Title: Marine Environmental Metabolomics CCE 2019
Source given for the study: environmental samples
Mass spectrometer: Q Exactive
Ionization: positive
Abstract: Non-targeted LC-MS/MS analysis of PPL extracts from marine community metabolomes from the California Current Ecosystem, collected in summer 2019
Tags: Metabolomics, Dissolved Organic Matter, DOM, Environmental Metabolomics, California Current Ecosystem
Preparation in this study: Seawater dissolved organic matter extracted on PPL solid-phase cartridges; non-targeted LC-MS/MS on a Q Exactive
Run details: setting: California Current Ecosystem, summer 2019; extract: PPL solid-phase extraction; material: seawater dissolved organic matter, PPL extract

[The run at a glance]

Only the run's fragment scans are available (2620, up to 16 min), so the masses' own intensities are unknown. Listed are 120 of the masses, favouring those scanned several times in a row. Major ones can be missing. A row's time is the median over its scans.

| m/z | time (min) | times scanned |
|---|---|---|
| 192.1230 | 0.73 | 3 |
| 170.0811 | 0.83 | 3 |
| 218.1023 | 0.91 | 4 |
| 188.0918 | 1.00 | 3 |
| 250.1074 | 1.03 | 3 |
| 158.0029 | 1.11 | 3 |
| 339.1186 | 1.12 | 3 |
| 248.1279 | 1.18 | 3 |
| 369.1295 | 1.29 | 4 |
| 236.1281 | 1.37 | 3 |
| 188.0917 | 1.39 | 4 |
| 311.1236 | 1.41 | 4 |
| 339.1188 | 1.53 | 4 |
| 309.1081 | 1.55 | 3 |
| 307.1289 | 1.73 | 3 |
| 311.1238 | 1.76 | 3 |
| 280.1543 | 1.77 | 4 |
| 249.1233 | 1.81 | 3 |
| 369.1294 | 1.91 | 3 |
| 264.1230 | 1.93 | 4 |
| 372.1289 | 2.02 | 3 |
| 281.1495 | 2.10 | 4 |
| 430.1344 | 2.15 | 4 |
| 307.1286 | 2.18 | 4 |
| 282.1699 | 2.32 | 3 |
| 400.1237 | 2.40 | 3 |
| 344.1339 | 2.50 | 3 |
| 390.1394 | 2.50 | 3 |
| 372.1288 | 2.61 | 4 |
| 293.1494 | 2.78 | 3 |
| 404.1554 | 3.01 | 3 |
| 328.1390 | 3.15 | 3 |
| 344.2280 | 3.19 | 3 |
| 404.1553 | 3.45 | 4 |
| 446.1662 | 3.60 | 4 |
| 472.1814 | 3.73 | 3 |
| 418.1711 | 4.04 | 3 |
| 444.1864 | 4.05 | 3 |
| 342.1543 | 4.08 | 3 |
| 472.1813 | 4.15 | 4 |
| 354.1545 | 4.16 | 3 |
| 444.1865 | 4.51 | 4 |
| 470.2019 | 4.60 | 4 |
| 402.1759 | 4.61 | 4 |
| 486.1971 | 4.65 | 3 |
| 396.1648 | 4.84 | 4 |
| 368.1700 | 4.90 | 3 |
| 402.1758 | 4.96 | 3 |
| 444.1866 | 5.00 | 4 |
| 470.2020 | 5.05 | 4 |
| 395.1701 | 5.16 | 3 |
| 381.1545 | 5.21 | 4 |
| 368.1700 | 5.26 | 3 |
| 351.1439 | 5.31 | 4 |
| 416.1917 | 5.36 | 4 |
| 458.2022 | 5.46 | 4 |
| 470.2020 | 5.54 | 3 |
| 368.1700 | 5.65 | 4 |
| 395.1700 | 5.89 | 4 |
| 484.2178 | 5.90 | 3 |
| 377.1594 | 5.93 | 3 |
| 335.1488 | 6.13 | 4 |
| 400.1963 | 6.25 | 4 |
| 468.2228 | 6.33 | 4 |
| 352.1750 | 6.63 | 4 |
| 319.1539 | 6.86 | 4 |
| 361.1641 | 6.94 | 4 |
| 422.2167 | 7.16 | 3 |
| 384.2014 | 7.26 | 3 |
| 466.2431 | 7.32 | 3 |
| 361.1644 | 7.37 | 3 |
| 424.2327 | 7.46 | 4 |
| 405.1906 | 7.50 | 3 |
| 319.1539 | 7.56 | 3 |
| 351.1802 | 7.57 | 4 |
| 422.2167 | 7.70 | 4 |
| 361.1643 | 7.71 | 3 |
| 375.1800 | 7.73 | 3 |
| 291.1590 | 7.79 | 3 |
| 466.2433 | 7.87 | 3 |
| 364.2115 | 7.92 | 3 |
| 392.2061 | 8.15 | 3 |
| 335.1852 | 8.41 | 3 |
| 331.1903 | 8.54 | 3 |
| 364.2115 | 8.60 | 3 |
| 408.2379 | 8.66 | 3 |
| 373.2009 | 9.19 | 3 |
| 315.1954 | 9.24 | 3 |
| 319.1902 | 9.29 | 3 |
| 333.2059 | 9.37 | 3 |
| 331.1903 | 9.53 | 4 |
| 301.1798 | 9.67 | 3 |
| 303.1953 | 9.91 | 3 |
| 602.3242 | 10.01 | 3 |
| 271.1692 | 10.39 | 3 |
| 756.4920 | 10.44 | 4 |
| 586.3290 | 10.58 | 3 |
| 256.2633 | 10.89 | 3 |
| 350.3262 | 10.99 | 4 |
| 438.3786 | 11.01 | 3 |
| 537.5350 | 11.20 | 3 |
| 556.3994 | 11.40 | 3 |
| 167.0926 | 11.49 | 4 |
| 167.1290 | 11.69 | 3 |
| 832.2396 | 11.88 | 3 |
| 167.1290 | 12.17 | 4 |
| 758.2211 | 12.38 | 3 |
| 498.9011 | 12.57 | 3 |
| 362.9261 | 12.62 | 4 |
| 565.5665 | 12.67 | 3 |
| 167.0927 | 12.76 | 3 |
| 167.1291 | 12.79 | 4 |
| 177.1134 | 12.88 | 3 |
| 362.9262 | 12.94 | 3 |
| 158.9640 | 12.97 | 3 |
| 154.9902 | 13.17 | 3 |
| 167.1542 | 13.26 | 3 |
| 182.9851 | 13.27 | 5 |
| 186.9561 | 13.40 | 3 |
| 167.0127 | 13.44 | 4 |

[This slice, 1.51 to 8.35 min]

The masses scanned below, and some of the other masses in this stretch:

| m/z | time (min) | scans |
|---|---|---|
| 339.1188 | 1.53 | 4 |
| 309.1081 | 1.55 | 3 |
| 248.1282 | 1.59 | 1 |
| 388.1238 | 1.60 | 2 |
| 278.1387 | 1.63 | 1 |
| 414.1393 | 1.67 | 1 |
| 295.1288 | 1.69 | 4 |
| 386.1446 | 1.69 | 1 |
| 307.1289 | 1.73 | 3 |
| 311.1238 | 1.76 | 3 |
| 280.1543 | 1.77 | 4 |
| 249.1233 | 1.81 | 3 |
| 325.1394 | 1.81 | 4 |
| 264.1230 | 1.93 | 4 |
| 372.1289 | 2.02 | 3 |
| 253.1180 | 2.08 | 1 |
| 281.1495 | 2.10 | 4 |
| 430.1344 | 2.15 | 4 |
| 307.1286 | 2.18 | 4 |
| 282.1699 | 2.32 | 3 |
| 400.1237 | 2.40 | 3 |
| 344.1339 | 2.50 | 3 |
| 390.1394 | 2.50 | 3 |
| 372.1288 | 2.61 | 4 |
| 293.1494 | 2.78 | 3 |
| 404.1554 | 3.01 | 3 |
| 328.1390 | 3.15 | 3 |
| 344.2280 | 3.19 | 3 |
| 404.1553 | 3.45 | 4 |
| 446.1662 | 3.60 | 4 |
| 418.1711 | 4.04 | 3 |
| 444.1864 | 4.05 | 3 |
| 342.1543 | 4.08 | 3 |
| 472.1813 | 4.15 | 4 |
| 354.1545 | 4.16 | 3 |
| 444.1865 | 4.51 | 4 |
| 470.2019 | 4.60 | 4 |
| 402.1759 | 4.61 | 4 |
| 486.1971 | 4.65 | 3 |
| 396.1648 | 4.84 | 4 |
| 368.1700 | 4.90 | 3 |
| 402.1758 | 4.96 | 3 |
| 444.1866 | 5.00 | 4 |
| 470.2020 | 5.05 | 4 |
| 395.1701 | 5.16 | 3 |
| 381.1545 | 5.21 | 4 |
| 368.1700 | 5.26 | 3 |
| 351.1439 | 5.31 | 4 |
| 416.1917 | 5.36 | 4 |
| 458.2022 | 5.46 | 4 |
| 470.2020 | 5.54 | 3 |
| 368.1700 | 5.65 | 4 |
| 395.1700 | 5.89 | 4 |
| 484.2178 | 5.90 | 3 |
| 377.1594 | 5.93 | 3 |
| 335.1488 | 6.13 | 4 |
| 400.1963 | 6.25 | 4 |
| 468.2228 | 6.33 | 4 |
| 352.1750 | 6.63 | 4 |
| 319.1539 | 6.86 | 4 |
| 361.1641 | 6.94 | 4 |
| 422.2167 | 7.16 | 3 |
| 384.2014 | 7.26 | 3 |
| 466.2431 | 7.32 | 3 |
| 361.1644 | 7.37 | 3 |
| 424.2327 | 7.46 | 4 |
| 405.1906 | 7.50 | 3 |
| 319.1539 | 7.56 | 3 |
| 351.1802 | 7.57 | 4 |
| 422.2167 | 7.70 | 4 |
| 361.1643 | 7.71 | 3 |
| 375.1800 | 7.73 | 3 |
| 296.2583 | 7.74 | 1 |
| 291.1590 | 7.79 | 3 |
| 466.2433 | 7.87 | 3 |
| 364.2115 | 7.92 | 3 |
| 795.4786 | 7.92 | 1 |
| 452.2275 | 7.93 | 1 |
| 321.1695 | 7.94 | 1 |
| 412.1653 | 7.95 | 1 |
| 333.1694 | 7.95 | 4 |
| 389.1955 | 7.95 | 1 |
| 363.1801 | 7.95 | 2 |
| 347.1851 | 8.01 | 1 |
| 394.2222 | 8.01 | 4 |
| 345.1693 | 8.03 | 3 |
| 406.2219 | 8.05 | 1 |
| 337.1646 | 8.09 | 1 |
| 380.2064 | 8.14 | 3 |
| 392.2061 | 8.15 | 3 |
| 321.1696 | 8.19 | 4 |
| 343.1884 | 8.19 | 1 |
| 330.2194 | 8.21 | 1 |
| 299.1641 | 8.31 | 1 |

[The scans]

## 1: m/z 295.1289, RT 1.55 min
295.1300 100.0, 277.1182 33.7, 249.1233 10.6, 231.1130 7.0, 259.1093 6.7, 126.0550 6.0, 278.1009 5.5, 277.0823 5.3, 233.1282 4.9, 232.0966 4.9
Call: Composition C14H19N2O5+; not identified further.
Assigned peaks:
  295.1300 precursor
  277.1182 C14H17N2O4+ (loss of H2O)
  259.1093 C14H15N2O3+ (loss of 2 H2O)
  249.1233 C13H17N2O3+ (loss of CH2O2)
  233.1282 C13H17N2O2+ (loss of CH2O3)
  232.0966 C13H14NO3+ (loss of CH5NO2)
  231.1130 C13H15N2O2+ (loss of CH2O2 + H2O)
  126.0550 C6H8NO2+

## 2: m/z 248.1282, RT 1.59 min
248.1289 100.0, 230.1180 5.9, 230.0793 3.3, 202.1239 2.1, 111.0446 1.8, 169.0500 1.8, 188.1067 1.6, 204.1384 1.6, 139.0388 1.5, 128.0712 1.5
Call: Composition C14H18NO3+; not identified further.
Assigned peaks:
  248.1289 precursor
  230.1180 C14H16NO2+ (loss of H2O)
  204.1384 C13H18NO+ (loss of CO2)
  202.1239 C13H16NO+ (loss of CH2O2)
  188.1067 C12H14NO+ (loss of C2H4O2)
  139.0388 C7H7O3+
  128.0712 C6H10NO2+
  111.0446 C6H7O2+

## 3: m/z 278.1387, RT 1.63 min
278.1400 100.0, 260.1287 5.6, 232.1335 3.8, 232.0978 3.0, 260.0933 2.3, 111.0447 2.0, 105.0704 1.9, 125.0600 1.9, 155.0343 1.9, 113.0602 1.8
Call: Composition C15H20NO4+; not identified further.
Assigned peaks:
  278.1400 precursor
  260.1287 C15H18NO3+ (loss of H2O)
  232.1335 C14H18NO2+ (loss of CH2O2)
  232.0978 C13H14NO3+ (loss of C2H6O)
  155.0343 C7H7O4+
  125.0600 C7H9O2+
  113.0602 C6H9O2+
  111.0447 C6H7O2+
  105.0704 C8H9+

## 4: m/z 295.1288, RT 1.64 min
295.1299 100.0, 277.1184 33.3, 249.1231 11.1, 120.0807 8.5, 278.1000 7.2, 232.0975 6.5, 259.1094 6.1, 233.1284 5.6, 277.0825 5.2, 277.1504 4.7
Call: Composition C14H19N2O5+; not identified further.
Assigned peaks:
  295.1299 precursor
  277.1184 C14H17N2O4+ (loss of H2O)
  259.1094 C14H15N2O3+ (loss of 2 H2O)
  249.1231 C13H17N2O3+ (loss of CH2O2)
  233.1284 C13H17N2O2+ (loss of CH2O3)
  232.0975 C13H14NO3+ (loss of CH5NO2)
  120.0807 C8H10N+

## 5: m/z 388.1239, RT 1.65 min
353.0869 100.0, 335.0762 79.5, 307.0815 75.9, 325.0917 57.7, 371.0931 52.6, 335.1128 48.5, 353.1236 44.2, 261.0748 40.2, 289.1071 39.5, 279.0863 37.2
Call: Likely formula C16H18O10 ([M+NH4]+, ion C16H22NO10+).
Assigned peaks:
  353.0869 C16H17O9+ (loss of H2O + NH3)
  335.0762 C16H15O8+ (loss of 2 H2O + NH3)
  325.0917 C15H17O8+ (loss of CH5NO2)
  307.0815 C15H15O7+
  279.0863 C14H15O6+

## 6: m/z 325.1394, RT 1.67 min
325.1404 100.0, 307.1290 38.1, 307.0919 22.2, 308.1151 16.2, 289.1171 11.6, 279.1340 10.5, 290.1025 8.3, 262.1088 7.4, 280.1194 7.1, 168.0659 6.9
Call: Composition C15H21N2O6+; not identified further.
Assigned peaks:
  325.1404 precursor
  308.1151 C15H18NO6+ (loss of NH3)
  307.1290 C15H19N2O5+ (loss of H2O)
  290.1025 C15H16NO5+ (loss of H2O + NH3)
  280.1194 C14H18NO5+ (loss of CH3NO)
  279.1340 C14H19N2O4+ (loss of CH2O2)
  262.1088 C14H16NO4+ (loss of CH5NO2)
  168.0659 C8H10NO3+

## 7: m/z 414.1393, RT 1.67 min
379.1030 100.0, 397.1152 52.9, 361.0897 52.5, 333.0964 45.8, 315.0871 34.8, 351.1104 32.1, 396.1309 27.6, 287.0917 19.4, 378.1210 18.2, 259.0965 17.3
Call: Composition C18H24NO10+; not identified further.
Assigned peaks:
  397.1152 C18H21O10+ (loss of NH3)
  396.1309 C18H22NO9+ (loss of H2O)
  379.1030 C18H19O9+ (loss of H2O + NH3)
  378.1210 C18H20NO8+ (loss of 2 H2O)
  315.0871 C17H15O6+
  287.0917 C16H15O5+
  259.0965 C15H15O4+

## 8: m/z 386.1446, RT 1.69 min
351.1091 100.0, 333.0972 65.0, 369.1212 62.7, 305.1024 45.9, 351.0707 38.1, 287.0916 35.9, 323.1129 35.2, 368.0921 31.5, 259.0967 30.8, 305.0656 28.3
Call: Likely formula C17H20O9 ([M+NH4]+, ion C17H24NO9+).
Assigned peaks:
  351.1091 C17H19O8+ (loss of H2O + NH3)
  333.0972 C17H17O7+ (loss of 2 H2O + NH3)
  323.1129 C16H19O7+ (loss of CH5NO2)
  305.1024 C16H17O6+
  305.0656 C15H13O7+
  287.0916 C16H15O5+
  259.0967 C15H15O4+

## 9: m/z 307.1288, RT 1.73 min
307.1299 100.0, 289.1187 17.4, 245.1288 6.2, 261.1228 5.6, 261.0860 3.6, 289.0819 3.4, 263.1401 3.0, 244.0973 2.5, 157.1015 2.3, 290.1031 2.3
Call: Composition C15H19N2O5+; not identified further.
Assigned peaks:
  307.1299 precursor
  290.1031 C15H16NO5+ (loss of NH3)
  289.1187 C15H17N2O4+ (loss of H2O)
  263.1401 C14H19N2O3+ (loss of CO2)
  245.1288 C14H17N2O2+ (loss of CH2O3)
  244.0973 C14H14NO3+ (loss of CH5NO2)
  157.1015 C12H13+

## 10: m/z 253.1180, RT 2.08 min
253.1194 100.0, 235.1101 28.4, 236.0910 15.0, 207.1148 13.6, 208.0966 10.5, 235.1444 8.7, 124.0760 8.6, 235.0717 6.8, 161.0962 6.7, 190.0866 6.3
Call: Best ion formula, uncertain: C12H17N2O4+.
Assigned peaks:
  253.1194 precursor
  208.0966 C11H14NO3+ (loss of CH3NO)
  190.0866 C11H12NO2+ (loss of CH5NO2)
  161.0962 C11H13O+ (loss of CH4N2O3)
  124.0760 C7H10NO+

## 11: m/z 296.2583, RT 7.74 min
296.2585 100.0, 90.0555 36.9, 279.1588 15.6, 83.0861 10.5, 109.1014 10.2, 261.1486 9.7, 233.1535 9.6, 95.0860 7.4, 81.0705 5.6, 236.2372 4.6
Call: Best ion formula, uncertain: C18H34NO2+.
Assigned peaks:
  296.2585 precursor
  236.2372 C16H30N+ (loss of C2H4O2)
  109.1014 C8H13+
  95.0860 C7H11+
  90.0555 C3H8NO2+
  83.0861 C6H11+
  81.0705 C6H9+

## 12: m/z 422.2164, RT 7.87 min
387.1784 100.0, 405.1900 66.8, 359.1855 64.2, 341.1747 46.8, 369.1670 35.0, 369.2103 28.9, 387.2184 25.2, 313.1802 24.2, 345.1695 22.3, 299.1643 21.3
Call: Likely formula C22H28O7 ([M+NH4]+, ion C22H32NO7+).
Assigned peaks:
  359.1855 C21H27O5+ (loss of CH5NO2)
  345.1695 C20H25O5+ (loss of C2H7NO2)
  341.1747 C21H25O4+
  313.1802 C20H25O3+
  299.1643 C19H23O3+

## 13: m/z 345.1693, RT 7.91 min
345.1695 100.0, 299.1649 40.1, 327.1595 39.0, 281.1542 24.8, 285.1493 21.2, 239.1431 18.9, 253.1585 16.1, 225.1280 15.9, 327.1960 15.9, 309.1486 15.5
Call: Neutral losses: H2O to 327.1595, CH2O2 to 299.1649, C2H4O2 to 285.1493, CH2O2 + H2O to 281.1542. No confident formula. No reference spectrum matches.

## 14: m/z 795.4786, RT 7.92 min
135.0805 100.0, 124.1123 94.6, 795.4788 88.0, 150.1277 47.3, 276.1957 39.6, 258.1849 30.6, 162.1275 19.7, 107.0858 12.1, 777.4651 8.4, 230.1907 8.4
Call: Small ions: 150.1277 C10H16N+, 124.1123 C8H14N+, 107.0858 C8H11+. No confident formula. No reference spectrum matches.

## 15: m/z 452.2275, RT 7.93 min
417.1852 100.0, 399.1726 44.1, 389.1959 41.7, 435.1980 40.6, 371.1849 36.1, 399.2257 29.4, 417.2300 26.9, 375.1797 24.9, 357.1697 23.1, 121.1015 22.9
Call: Composition C23H34NO8+; not identified further.
Assigned peaks:
  399.2257 C20H33NO7+•
  389.1959 C22H29O6+ (loss of CH5NO2)
  371.1849 C22H27O5+
  357.1697 C21H25O5+
  121.1015 C9H13+

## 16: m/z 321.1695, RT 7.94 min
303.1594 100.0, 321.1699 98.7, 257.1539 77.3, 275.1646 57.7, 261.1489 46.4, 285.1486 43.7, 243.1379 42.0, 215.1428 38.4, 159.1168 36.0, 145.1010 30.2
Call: Likely formula C18H24O5 ([M+H]+, ion C18H25O5+).
Assigned peaks:
  321.1699 precursor
  303.1594 C18H23O4+ (loss of H2O)
  285.1486 C18H21O3+ (loss of 2 H2O)
  275.1646 C17H23O3+ (loss of CH2O2)
  261.1489 C16H21O3+ (loss of C2H4O2)
  257.1539 C17H21O2+ (loss of CH2O2 + H2O)
  243.1379 C16H19O2+ (loss of C2H6O3)
  215.1428 C15H19O+
  159.1168 C12H15+

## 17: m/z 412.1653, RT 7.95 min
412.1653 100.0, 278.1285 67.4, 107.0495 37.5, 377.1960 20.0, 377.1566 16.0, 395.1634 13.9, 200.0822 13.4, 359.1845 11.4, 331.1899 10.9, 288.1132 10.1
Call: [M+H]+ of C25H21N3O3; best candidate, uncertain: Coelenteramide, O=C(Cc1ccc(O)cc1)Nc1ncc(-c2ccc(O)cc2)nc1Cc1ccccc1. Class: Benzene and substituted derivatives.
Possible structures for C25H21N3O3 [M+H]+ (probability):
  Coelenteramide, O=C(Cc1ccc(O)cc1)Nc1ncc(-c2ccc(O)cc2)nc1Cc1ccccc1: 0.62
  O=C(Nc1ncc(-c2ccc(O)cc2)nc1Cc1ccccc1)C(O)c1ccccc1 (in silico): 0.06
  other: 0.32
Assigned peaks:
  412.1653 precursor
  395.1634 C25H21N3O2+•
  288.1132 C18H14N3O+
  278.1285 C17H16N3O+
  200.0822 C11H10N3O+
  107.0495 C7H7O+

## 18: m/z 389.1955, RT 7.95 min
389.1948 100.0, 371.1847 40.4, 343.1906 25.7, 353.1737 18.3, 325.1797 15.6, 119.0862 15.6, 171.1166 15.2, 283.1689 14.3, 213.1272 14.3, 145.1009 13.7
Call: Likely formula C22H28O6 ([M+H]+, ion C22H29O6+).
Assigned peaks:
  389.1948 precursor
  343.1906 C21H27O4+ (loss of CH2O2)
  325.1797 C21H25O3+ (loss of CH2O2 + H2O)
  283.1689 C19H23O2+
  213.1272 C15H17O+
  171.1166 C13H15+
  119.0862 C9H11+

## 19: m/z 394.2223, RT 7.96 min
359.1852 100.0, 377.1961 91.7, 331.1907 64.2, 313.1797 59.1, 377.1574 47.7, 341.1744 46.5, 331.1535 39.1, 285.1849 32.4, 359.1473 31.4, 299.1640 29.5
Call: Likely formula C21H28O6 ([M+NH4]+, ion C21H32NO6+).
Assigned peaks:
  377.1961 C21H29O6+ (loss of NH3)
  359.1852 C21H27O5+ (loss of H2O + NH3)
  341.1744 C21H25O4+ (loss of 2 H2O + NH3)
  331.1907 C20H27O4+ (loss of CH5NO2)
  313.1797 C20H25O3+
  299.1640 C19H23O3+
  285.1849 C19H25O2+

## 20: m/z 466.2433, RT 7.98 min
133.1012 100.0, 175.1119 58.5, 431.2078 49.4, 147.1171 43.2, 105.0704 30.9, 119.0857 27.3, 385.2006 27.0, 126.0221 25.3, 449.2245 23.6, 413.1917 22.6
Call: Likely formula C24H32O8 ([M+NH4]+, ion C24H36NO8+).
Assigned peaks:
  431.2078 C24H31O7+ (loss of H2O + NH3)
  385.2006 C23H29O5+
  175.1119 C12H15O+
  147.1171 C11H15+
  133.1012 C10H13+
  119.0857 C9H11+
  105.0704 C8H9+

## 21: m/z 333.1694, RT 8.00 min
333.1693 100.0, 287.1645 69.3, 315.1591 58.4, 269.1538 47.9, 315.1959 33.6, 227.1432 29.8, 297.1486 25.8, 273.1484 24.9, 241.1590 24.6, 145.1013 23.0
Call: Composition C19H25O5+; not identified further.
Assigned peaks:
  333.1693 precursor
  315.1591 C19H23O4+ (loss of H2O)
  297.1486 C19H21O3+ (loss of 2 H2O)
  287.1645 C18H23O3+ (loss of CH2O2)
  273.1484 C17H21O3+ (loss of C2H4O2)
  269.1538 C18H21O2+ (loss of CH2O2 + H2O)
  241.1590 C17H21O+ (loss of C2H4O4)
  227.1432 C16H19O+

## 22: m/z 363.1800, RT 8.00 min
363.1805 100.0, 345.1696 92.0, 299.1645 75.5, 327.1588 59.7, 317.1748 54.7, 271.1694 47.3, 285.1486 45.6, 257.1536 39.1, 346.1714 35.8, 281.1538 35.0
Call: Composition C20H27O6+; not identified further.
Assigned peaks:
  363.1805 precursor
  345.1696 C20H25O5+ (loss of H2O)
  327.1588 C20H23O4+ (loss of 2 H2O)
  317.1748 C19H25O4+ (loss of CH2O2)
  299.1645 C19H23O3+ (loss of CH2O2 + H2O)
  285.1486 C18H21O3+ (loss of C2H6O3)
  281.1538 C19H21O2+
  271.1694 C18H23O2+ (loss of C2H4O4)
  257.1536 C17H21O2+

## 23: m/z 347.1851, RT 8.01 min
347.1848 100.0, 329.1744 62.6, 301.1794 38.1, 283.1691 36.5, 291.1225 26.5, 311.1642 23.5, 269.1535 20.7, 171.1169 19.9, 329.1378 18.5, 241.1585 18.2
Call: Composition C20H27O5+; not identified further.
Assigned peaks:
  347.1848 precursor
  329.1744 C20H25O4+ (loss of H2O)
  311.1642 C20H23O3+ (loss of 2 H2O)
  291.1225 C16H19O5+ (loss of C4H8)
  283.1691 C19H23O2+ (loss of CH2O2 + H2O)
  269.1535 C18H21O2+ (loss of C2H6O3)
  241.1585 C17H21O+
  171.1169 C13H15+

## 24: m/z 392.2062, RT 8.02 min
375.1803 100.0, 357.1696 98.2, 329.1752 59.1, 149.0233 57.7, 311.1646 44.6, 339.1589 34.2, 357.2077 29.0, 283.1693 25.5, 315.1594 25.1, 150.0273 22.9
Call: Likely formula C21H26O6 ([M+NH4]+, ion C21H30NO6+).
Assigned peaks:
  375.1803 C21H27O6+ (loss of NH3)
  357.1696 C21H25O5+ (loss of H2O + NH3)
  339.1589 C21H23O4+ (loss of 2 H2O + NH3)
  329.1752 C20H25O4+ (loss of CH5NO2)
  315.1594 C19H23O4+ (loss of C2H7NO2)
  311.1646 C20H23O3+
  283.1693 C19H23O2+
  149.0233 C8H5O3+

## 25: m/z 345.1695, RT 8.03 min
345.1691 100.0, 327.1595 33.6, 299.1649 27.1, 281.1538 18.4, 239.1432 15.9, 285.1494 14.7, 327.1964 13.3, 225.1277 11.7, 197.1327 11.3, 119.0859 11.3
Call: Composition C20H25O5+; not identified further.
Assigned peaks:
  345.1691 precursor
  327.1595 C20H23O4+ (loss of H2O)
  299.1649 C19H23O3+ (loss of CH2O2)
  285.1494 C18H21O3+ (loss of C2H4O2)
  281.1538 C19H21O2+ (loss of CH2O2 + H2O)
  239.1432 C17H19O+
  225.1277 C16H17O+
  197.1327 C15H17+
  119.0859 C9H11+

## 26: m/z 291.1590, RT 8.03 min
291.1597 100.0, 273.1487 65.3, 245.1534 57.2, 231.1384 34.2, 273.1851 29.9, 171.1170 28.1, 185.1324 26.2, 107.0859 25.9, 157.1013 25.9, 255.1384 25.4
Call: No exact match. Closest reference: artemisinin, CC1CCC2C(C)C(=O)OC3OC4(C)CCC1C32OO4 ([M+H-H2O]+ 265.1434), shifted by +26.0157 (+C2H2). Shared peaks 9, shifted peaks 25. That gives C17H23O4+. The scaffold is a hypothesis.
Assigned peaks:
  291.1597 precursor
  273.1487 C17H21O3+ (loss of H2O)
  255.1384 C17H19O2+ (loss of 2 H2O)
  245.1534 C16H21O2+ (loss of CH2O2)
  231.1384 C15H19O2+ (loss of C2H4O2)
  185.1324 C14H17+
  171.1170 C13H15+
  157.1013 C12H13+
  107.0859 C8H11+

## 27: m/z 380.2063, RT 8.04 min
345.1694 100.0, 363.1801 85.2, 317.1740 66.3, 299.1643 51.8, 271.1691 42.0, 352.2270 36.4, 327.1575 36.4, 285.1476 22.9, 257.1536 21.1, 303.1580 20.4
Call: Likely formula C20H26O6 ([M+NH4]+, ion C20H30NO6+).
Assigned peaks:
  363.1801 C20H27O6+ (loss of NH3)
  345.1694 C20H25O5+ (loss of H2O + NH3)
  299.1643 C19H23O3+
  271.1691 C18H23O2+
  257.1536 C17H21O2+

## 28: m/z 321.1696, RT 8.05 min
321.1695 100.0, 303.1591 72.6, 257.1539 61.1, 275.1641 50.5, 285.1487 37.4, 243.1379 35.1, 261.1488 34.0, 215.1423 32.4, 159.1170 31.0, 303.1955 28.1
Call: Likely formula C18H24O5 ([M+H]+, ion C18H25O5+).
Assigned peaks:
  321.1695 precursor
  303.1591 C18H23O4+ (loss of H2O)
  285.1487 C18H21O3+ (loss of 2 H2O)
  275.1641 C17H23O3+ (loss of CH2O2)
  261.1488 C16H21O3+ (loss of C2H4O2)
  257.1539 C17H21O2+ (loss of CH2O2 + H2O)
  243.1379 C16H19O2+ (loss of C2H6O3)
  159.1170 C12H15+

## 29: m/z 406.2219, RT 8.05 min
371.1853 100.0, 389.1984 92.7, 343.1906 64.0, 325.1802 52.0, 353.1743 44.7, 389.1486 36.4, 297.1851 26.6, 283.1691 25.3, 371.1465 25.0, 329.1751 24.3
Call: Likely formula C22H28O6 ([M+NH4]+, ion C22H32NO6+).
Assigned peaks:
  389.1984 C22H29O6+ (loss of NH3)
  371.1853 C22H27O5+ (loss of H2O + NH3)
  353.1743 C22H25O4+ (loss of 2 H2O + NH3)
  343.1906 C21H27O4+ (loss of CH5NO2)
  329.1751 C20H25O4+ (loss of C2H7NO2)
  325.1802 C21H25O3+
  297.1851 C20H25O2+
  283.1691 C19H23O2+

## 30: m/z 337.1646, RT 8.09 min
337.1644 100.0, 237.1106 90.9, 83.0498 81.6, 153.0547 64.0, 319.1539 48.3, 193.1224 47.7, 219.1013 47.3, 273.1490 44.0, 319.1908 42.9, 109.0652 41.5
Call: Likely formula C18H24O6 ([M+H]+, ion C18H25O6+).
Assigned peaks:
  337.1644 precursor
  319.1539 C18H23O5+ (loss of H2O)
  273.1490 C17H21O3+ (loss of CH2O2 + H2O)
  219.1013 C13H15O3+
  193.1224 C12H17O2+
  153.0547 C8H9O3+
  109.0652 C7H9O+
  83.0498 C5H7O+

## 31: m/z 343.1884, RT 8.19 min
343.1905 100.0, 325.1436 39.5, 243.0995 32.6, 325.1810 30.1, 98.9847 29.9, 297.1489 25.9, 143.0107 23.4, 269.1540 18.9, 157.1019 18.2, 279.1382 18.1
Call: Best ion formula, uncertain: C21H27O4+.
Assigned peaks:
  343.1905 precursor
  325.1810 C21H25O3+ (loss of H2O)
  297.1489 C19H21O3+ (loss of C2H6O)
  279.1382 C19H19O2+
  269.1540 C18H21O2+ (loss of C3H6O2)
  157.1019 C12H13+

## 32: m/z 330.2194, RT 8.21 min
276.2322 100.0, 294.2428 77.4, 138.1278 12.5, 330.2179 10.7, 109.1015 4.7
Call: Neutral losses: HCl to 294.2428. Small ions: 138.1278 C9H16N+. No confident formula. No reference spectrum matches.

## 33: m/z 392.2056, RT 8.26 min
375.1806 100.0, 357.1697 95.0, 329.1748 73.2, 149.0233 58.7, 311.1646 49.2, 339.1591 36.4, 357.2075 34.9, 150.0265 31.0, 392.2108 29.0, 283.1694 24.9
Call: Likely formula C21H26O6 ([M+NH4]+, ion C21H30NO6+).
Assigned peaks:
  392.2108 precursor
  375.1806 C21H27O6+ (loss of NH3)
  357.1697 C21H25O5+ (loss of H2O + NH3)
  339.1591 C21H23O4+ (loss of 2 H2O + NH3)
  329.1748 C20H25O4+ (loss of CH5NO2)
  311.1646 C20H23O3+
  283.1694 C19H23O2+
  149.0233 C8H5O3+

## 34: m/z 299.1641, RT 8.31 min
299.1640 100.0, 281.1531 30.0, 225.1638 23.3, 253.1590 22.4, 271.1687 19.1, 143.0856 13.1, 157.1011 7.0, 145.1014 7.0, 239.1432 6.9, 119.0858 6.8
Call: Composition C19H23O3+; not identified further.
Assigned peaks:
  299.1640 precursor
  253.1590 C18H21O+ (loss of CH2O2)
  239.1432 C17H19O+ (loss of C2H4O2)
  225.1638 C17H21+ (loss of C2H2O3)
  157.1011 C12H13+
  143.0856 C11H11+
  119.0858 C9H11+

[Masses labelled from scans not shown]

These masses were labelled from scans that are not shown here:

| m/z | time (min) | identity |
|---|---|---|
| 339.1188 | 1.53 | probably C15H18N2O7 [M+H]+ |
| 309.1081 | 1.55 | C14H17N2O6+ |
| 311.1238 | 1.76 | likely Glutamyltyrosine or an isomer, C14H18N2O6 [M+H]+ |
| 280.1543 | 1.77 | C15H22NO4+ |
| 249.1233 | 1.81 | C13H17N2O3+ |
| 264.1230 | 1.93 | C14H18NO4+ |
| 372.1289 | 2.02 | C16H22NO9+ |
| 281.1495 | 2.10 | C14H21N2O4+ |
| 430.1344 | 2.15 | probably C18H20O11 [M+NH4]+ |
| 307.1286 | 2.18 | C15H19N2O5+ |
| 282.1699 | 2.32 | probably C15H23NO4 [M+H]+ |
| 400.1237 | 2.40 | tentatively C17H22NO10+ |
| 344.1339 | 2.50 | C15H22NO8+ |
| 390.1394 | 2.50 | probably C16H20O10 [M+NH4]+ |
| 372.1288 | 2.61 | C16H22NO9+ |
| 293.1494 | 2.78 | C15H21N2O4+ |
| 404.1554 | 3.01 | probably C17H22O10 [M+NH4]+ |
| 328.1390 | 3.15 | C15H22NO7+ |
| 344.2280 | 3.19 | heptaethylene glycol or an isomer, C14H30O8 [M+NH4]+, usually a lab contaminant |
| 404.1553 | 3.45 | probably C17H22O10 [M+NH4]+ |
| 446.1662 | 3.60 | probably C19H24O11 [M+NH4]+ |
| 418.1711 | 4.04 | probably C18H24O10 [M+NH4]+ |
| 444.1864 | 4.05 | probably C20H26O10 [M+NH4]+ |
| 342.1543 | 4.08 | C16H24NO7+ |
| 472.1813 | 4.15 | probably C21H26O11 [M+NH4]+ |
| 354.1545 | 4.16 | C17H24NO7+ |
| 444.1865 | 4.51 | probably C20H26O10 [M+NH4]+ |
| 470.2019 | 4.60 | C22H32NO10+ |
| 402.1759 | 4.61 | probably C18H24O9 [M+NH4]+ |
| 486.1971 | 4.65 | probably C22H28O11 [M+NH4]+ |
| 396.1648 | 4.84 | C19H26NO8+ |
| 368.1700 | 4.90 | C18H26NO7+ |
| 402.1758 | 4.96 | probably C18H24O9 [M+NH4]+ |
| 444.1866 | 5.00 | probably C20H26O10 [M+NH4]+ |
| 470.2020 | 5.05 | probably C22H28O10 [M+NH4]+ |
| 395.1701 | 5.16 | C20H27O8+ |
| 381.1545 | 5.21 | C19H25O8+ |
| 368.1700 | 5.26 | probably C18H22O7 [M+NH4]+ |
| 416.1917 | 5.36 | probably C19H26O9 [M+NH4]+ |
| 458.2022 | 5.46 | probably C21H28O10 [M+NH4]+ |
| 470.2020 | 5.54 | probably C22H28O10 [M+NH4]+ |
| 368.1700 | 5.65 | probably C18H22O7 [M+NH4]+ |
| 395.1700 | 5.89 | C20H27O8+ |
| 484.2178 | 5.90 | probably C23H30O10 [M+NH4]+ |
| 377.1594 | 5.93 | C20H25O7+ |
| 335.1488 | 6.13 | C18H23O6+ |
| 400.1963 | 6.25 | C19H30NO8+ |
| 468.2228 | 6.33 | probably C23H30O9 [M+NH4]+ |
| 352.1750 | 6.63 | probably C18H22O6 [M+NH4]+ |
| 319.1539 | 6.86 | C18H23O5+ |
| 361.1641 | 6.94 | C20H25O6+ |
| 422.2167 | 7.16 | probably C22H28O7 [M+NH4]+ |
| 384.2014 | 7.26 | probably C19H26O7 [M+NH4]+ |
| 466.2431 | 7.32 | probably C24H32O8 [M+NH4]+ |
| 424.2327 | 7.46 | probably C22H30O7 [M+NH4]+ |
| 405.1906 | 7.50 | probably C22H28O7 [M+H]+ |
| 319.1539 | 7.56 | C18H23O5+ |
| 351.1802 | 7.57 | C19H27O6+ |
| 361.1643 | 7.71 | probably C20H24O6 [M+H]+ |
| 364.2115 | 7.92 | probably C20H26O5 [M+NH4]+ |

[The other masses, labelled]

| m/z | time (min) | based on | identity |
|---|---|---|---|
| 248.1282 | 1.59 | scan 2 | C14H18NO3+ |
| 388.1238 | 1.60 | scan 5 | probably C16H18O10 [M+NH4]+ |
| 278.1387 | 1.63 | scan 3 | C15H20NO4+ |
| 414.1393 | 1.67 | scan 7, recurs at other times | C18H24NO10+ (perhaps background, or a peak's tail) |
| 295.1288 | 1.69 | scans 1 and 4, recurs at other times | C14H19N2O5+ (perhaps background, or a peak's tail) |
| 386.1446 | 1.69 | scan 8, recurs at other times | probably C17H20O9 [M+NH4]+ (perhaps background, or a peak's tail) |
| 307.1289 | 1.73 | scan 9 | C15H19N2O5+ |
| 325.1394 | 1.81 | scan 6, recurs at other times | C15H21N2O6+ (perhaps background, or a peak's tail) |
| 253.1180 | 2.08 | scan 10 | tentatively C12H17N2O4+ |
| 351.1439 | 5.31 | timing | probably [M+H]+ of the molecule that gives 368.1700 (C18H22O7) |
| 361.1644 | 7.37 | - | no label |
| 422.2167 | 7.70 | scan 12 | probably C22H28O7 [M+NH4]+ |
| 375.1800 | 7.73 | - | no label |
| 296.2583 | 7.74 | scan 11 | tentatively C18H34NO2+ |
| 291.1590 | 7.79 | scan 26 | C17H23O4+ |
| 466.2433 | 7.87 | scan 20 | probably C24H32O8 [M+NH4]+ |
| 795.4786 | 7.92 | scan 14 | no label |
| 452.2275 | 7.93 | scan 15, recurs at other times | C23H34NO8+ (perhaps background, or a peak's tail) |
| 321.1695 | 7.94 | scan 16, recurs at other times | probably C18H24O5 [M+H]+ (perhaps background, or a peak's tail) |
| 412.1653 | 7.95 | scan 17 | tentatively Coelenteramide, C25H21N3O3 [M+H]+ |
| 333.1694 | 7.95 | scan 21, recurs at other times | C19H25O5+ (perhaps background, or a peak's tail) |
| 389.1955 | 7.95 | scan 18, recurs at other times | probably C22H28O6 [M+H]+ (perhaps background, or a peak's tail) |
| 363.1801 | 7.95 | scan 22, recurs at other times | C20H27O6+ (perhaps background, or a peak's tail) |
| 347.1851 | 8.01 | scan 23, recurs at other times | C20H27O5+ (perhaps background, or a peak's tail) |
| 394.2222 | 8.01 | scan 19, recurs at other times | probably C21H28O6 [M+NH4]+ (perhaps background, or a peak's tail) |
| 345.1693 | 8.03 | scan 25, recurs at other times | C20H25O5+ (perhaps background, or a peak's tail) |
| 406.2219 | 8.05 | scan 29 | probably C22H28O6 [M+NH4]+ |
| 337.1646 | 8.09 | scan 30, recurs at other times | probably C18H24O6 [M+H]+ (perhaps background, or a peak's tail) |
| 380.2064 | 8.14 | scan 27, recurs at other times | probably C20H26O6 [M+NH4]+ (perhaps background, or a peak's tail) |
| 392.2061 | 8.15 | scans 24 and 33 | probably C21H26O6 [M+NH4]+ |
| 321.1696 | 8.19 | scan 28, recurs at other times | probably C18H24O5 [M+H]+ (perhaps background, or a peak's tail) |
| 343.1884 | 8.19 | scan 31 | tentatively C21H27O4+ |
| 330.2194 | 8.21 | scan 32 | no label |
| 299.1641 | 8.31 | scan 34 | C19H23O3+ |

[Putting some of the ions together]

- At 5.26 min, 2 masses probably come from one molecule, C18H22O7: 368.1700 [M+NH4]+ and 351.1439 [M+H]+.